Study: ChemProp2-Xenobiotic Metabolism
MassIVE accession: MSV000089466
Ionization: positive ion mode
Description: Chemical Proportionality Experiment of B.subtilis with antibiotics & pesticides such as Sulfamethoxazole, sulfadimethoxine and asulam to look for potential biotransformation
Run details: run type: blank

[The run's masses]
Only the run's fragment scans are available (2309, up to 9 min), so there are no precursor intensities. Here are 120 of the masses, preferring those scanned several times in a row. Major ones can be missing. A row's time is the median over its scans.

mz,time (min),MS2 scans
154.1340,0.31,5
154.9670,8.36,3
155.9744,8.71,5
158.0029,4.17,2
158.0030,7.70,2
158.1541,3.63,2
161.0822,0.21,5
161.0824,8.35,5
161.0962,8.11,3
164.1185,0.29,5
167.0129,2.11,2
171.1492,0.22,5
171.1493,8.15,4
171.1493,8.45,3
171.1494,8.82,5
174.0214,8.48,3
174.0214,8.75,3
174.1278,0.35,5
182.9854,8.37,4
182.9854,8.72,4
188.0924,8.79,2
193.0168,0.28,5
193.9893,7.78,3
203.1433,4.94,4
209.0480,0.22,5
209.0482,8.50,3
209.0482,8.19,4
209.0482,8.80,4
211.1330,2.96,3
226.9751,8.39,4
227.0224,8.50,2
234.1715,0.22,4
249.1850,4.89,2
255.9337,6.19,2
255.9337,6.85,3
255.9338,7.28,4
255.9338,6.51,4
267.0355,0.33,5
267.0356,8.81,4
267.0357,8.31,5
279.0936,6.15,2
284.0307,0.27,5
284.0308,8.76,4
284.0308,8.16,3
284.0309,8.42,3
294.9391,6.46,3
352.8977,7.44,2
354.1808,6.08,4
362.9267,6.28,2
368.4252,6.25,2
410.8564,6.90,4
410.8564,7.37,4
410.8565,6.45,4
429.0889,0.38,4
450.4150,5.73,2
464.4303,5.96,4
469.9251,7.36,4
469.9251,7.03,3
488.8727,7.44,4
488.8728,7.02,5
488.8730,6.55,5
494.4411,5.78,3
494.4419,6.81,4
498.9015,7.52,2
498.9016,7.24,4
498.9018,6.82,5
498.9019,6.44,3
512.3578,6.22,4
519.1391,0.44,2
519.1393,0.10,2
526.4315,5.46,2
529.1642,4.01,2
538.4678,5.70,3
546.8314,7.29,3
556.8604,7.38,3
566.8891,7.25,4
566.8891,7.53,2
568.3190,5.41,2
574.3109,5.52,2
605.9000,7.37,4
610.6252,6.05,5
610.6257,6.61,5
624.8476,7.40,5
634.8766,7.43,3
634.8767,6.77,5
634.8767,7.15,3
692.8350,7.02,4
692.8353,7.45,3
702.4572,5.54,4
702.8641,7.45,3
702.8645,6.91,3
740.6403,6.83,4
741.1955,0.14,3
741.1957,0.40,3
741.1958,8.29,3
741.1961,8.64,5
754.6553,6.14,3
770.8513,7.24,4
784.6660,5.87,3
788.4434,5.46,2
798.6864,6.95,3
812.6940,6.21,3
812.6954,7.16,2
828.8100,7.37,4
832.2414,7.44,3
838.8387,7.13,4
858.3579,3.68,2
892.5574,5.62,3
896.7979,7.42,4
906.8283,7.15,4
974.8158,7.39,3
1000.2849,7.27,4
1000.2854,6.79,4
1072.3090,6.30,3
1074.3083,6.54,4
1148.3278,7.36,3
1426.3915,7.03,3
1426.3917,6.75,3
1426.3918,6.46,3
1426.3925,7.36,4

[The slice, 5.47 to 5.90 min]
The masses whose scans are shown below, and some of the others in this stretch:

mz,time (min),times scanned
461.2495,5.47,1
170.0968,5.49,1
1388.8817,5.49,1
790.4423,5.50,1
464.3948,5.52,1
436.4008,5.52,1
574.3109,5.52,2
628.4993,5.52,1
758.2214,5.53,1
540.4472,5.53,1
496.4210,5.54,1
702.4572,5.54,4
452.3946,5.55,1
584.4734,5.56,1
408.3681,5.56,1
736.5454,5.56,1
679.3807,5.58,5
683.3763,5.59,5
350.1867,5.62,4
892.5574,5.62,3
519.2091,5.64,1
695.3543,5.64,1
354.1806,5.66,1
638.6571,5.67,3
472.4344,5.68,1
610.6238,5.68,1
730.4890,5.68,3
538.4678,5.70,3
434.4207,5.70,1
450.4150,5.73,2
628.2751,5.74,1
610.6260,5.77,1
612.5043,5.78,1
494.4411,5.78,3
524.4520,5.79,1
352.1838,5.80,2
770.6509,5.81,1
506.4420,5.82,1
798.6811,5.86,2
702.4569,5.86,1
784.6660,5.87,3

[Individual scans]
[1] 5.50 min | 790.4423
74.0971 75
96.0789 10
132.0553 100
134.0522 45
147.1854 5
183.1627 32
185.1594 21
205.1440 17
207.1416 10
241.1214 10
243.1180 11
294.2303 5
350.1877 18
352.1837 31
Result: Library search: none. No formula scored well. By mass alone: 132.0553 C7H6N3+, 74.0971 C4H12N+.

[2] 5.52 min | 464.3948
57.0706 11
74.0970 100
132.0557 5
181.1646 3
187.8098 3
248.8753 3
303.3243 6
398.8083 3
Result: Composition C25H54NO6+; not identified further. This ion alone may not settle the call. Confidence 0.91.
Annotated peaks: 74.0970 C4H12N+ | 57.0706 C4H9+

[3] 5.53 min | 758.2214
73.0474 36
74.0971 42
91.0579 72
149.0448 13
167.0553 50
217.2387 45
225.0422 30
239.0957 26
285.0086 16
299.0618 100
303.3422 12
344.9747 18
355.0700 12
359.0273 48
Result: Reads as siloxane background ion. Confidence 0.95.

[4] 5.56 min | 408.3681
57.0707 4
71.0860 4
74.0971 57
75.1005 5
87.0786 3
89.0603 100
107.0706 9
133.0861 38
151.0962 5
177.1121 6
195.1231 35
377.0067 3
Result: Composition C22H50NO5+; not identified further. Confidence 0.99.
Annotated peaks: 195.1231 C8H19O5+ | 151.0962 C6H15O4+ | 107.0706 C4H11O3+ | 71.0860 C5H11+ | 57.0707 C4H9+

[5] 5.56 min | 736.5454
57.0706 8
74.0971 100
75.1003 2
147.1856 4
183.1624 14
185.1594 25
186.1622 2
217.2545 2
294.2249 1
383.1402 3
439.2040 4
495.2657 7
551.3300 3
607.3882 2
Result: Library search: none. No formula scored well. By mass alone: 74.0971 C4H12N+, 57.0706 C4H9+.

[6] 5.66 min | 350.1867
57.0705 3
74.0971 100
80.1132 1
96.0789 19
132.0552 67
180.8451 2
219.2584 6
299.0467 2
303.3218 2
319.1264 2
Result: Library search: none. No formula scored well. By mass alone: 132.0552 C7H6N3+, 74.0971 C4H12N+.

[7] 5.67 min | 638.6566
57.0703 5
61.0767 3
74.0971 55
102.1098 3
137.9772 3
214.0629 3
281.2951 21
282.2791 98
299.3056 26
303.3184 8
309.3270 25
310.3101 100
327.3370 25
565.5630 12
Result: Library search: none. Candidate ion formulas, none certain: C40H84N3O2+ 0.44. By mass alone: 74.0971 C4H12N+, 57.0703 C4H9+.

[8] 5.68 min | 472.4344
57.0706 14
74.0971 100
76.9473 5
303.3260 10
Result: Ion formula probably C28H58NO4+. Confidence 0.81.
Annotated peaks: 74.0971 C4H12N+ | 57.0706 C4H9+

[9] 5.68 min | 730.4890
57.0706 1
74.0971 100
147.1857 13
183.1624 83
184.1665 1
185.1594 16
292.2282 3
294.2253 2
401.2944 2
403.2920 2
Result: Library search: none. Candidate ion formulas, none certain: C42H68NO9+ 0.54. The first would be C42H67NO9 as [M+H]+. By mass alone: 74.0971 C4H12N+.

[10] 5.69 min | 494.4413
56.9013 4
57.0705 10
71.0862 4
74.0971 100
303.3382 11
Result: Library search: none. No formula scored well. By mass alone: 74.0971 C4H12N+, 57.0705 C4H9+.

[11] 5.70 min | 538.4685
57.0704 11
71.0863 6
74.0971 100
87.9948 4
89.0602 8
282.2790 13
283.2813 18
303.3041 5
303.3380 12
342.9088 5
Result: Ion formula probably C29H64NO7+. A better scan would help confirm this. Confidence 0.72.
Annotated peaks: 282.2790 C18H36NO+ | 71.0863 C5H11+ | 57.0704 C4H9+

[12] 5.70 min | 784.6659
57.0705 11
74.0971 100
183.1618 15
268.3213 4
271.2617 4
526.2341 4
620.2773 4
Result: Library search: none. No formula scored well. By mass alone: 74.0971 C4H12N+, 57.0705 C4H9+.

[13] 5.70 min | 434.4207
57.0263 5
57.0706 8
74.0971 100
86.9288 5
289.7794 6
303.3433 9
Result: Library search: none. No formula scored well. By mass alone: 74.0971 C4H12N+, 57.0706 C4H9+.

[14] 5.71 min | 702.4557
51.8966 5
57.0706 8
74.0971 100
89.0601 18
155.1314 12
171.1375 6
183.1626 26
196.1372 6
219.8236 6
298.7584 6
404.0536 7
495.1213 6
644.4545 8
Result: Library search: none. No formula scored well. By mass alone: 89.0601 C4H9O2+, 74.0971 C4H12N+, 57.0706 C4H9+. Commonly read as 89.0601 (polyethylene glycol unit), though other structures fit.

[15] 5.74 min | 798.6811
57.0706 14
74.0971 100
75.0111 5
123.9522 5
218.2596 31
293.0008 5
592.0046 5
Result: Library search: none. No formula scored well. By mass alone: 74.0971 C4H12N+, 57.0706 C4H9+.

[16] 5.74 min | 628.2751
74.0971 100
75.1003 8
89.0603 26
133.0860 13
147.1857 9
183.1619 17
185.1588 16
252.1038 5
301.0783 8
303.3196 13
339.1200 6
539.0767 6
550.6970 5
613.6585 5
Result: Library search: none. No formula scored well. By mass alone: 89.0603 C4H9O2+, 74.0971 C4H12N+. Commonly read as 89.0603 (polyethylene glycol unit), though other structures fit.

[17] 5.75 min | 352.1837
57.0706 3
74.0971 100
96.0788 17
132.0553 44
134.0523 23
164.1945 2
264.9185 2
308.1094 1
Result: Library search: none. No formula scored well. By mass alone: 132.0553 C7H6N3+, 74.0971 C4H12N+.

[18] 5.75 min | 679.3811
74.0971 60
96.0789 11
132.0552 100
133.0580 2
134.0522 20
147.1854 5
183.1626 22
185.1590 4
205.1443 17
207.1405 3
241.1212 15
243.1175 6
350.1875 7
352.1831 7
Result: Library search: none. No formula scored well. By mass alone: 132.0552 C7H6N3+, 74.0971 C4H12N+.

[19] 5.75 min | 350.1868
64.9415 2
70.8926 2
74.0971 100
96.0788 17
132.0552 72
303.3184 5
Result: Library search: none. No formula scored well. By mass alone: 132.0552 C7H6N3+, 74.0971 C4H12N+.

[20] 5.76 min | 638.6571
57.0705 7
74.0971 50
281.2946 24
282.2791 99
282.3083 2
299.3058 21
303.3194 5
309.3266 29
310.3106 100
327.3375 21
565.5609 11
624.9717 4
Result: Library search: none. Candidate ion formulas, none certain: C40H84N3O2+ 0.19. By mass alone: 74.0971 C4H12N+, 57.0705 C4H9+.

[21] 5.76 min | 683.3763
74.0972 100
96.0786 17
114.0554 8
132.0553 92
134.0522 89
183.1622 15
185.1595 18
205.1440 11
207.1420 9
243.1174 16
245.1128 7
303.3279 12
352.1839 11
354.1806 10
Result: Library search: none. No formula scored well. By mass alone: 132.0553 C7H6N3+, 114.0554 C5H8NO2+, 74.0972 C4H12N+.

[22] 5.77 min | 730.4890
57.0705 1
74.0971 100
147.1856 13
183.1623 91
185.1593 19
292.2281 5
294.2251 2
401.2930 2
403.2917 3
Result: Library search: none. Candidate ion formulas, none certain: C42H68NO9+ 0.48. By mass alone: 74.0971 C4H12N+.

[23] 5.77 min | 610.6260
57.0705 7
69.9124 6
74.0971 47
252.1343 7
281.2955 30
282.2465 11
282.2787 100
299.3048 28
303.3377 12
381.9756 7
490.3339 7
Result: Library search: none. Candidate ion formulas, none certain: C38H80N3O2+ 0.14. By mass alone: 74.0971 C4H12N+, 57.0705 C4H9+.

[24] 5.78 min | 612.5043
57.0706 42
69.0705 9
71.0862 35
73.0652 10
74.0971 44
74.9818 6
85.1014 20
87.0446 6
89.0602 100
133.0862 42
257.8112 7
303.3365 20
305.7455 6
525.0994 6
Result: Composition C32H70NO9+; not identified further. Confidence 1.00. Class: Organooxygen compounds.
Annotated peaks: 87.0446 C4H7O2+ | 85.1014 C6H13+ | 73.0652 C4H9O+ | 71.0862 C5H11+ | 69.0705 C5H9+ | 57.0706 C4H9+

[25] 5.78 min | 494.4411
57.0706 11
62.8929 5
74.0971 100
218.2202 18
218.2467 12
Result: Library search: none. No formula scored well. By mass alone: 74.0971 C4H12N+, 57.0706 C4H9+.

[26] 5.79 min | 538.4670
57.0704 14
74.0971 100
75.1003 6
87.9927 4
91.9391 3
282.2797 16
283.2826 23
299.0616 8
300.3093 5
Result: Ion formula probably C29H64NO7+. A better scan would help confirm this. Confidence 0.78.
Annotated peaks: 282.2797 C18H36NO+ | 57.0704 C4H9+

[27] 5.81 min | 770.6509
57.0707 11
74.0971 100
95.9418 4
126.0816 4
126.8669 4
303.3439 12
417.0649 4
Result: Ion formula probably C45H88NO8+. Confidence 0.65.
Annotated peaks: 74.0971 C4H12N+ | 57.0707 C4H9+

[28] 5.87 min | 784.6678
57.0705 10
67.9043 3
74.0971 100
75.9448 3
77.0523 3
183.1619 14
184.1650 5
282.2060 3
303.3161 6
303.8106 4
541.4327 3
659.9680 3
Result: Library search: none. No formula scored well. By mass alone: 74.0971 C4H12N+, 57.0705 C4H9+.

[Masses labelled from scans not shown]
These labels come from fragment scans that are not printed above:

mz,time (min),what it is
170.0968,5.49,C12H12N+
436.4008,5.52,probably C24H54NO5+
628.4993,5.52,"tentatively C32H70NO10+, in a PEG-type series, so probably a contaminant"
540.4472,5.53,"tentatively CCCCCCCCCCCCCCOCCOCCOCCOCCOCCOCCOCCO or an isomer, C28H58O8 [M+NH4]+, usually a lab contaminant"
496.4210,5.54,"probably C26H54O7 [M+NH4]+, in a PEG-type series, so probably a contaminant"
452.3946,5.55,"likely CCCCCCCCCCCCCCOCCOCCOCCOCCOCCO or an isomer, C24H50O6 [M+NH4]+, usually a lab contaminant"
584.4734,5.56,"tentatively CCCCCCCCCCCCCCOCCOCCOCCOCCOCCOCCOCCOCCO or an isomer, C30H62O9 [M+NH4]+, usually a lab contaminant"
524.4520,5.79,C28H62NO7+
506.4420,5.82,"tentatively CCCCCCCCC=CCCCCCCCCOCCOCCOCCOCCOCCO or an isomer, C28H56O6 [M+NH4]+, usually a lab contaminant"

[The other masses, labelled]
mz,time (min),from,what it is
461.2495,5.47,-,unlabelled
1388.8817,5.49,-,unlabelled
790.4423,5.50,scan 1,unlabelled
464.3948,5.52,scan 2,probably C25H54NO6+
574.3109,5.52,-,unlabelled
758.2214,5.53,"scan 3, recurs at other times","probably a siloxane background ion (perhaps background, or a peak's tail)"
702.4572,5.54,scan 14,unlabelled
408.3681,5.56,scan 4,"C22H50NO5+, in a PEG-type series, so probably a contaminant"
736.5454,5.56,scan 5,unlabelled
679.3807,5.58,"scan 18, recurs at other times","unlabelled (perhaps background, or a peak's tail)"
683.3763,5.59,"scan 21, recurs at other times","unlabelled (perhaps background, or a peak's tail)"
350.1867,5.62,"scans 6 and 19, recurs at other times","unlabelled (perhaps background, or a peak's tail)"
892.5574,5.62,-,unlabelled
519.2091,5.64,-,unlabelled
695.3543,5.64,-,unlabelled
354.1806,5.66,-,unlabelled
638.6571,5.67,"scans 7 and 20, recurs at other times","unlabelled (perhaps background, or a peak's tail)"
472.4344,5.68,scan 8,tentatively C28H58NO4+
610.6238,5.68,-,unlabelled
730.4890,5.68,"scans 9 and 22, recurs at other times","unlabelled (perhaps background, or a peak's tail)"
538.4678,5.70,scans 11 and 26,tentatively C29H64NO7+
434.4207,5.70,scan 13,unlabelled
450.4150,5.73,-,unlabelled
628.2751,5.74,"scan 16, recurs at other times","unlabelled (perhaps background, or a peak's tail)"
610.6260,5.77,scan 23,unlabelled
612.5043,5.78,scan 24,C32H70NO9+
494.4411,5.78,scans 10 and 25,unlabelled
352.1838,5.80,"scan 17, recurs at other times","unlabelled (perhaps background, or a peak's tail)"
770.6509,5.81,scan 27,tentatively C45H88NO8+
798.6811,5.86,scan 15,unlabelled
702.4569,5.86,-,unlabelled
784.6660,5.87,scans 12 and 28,unlabelled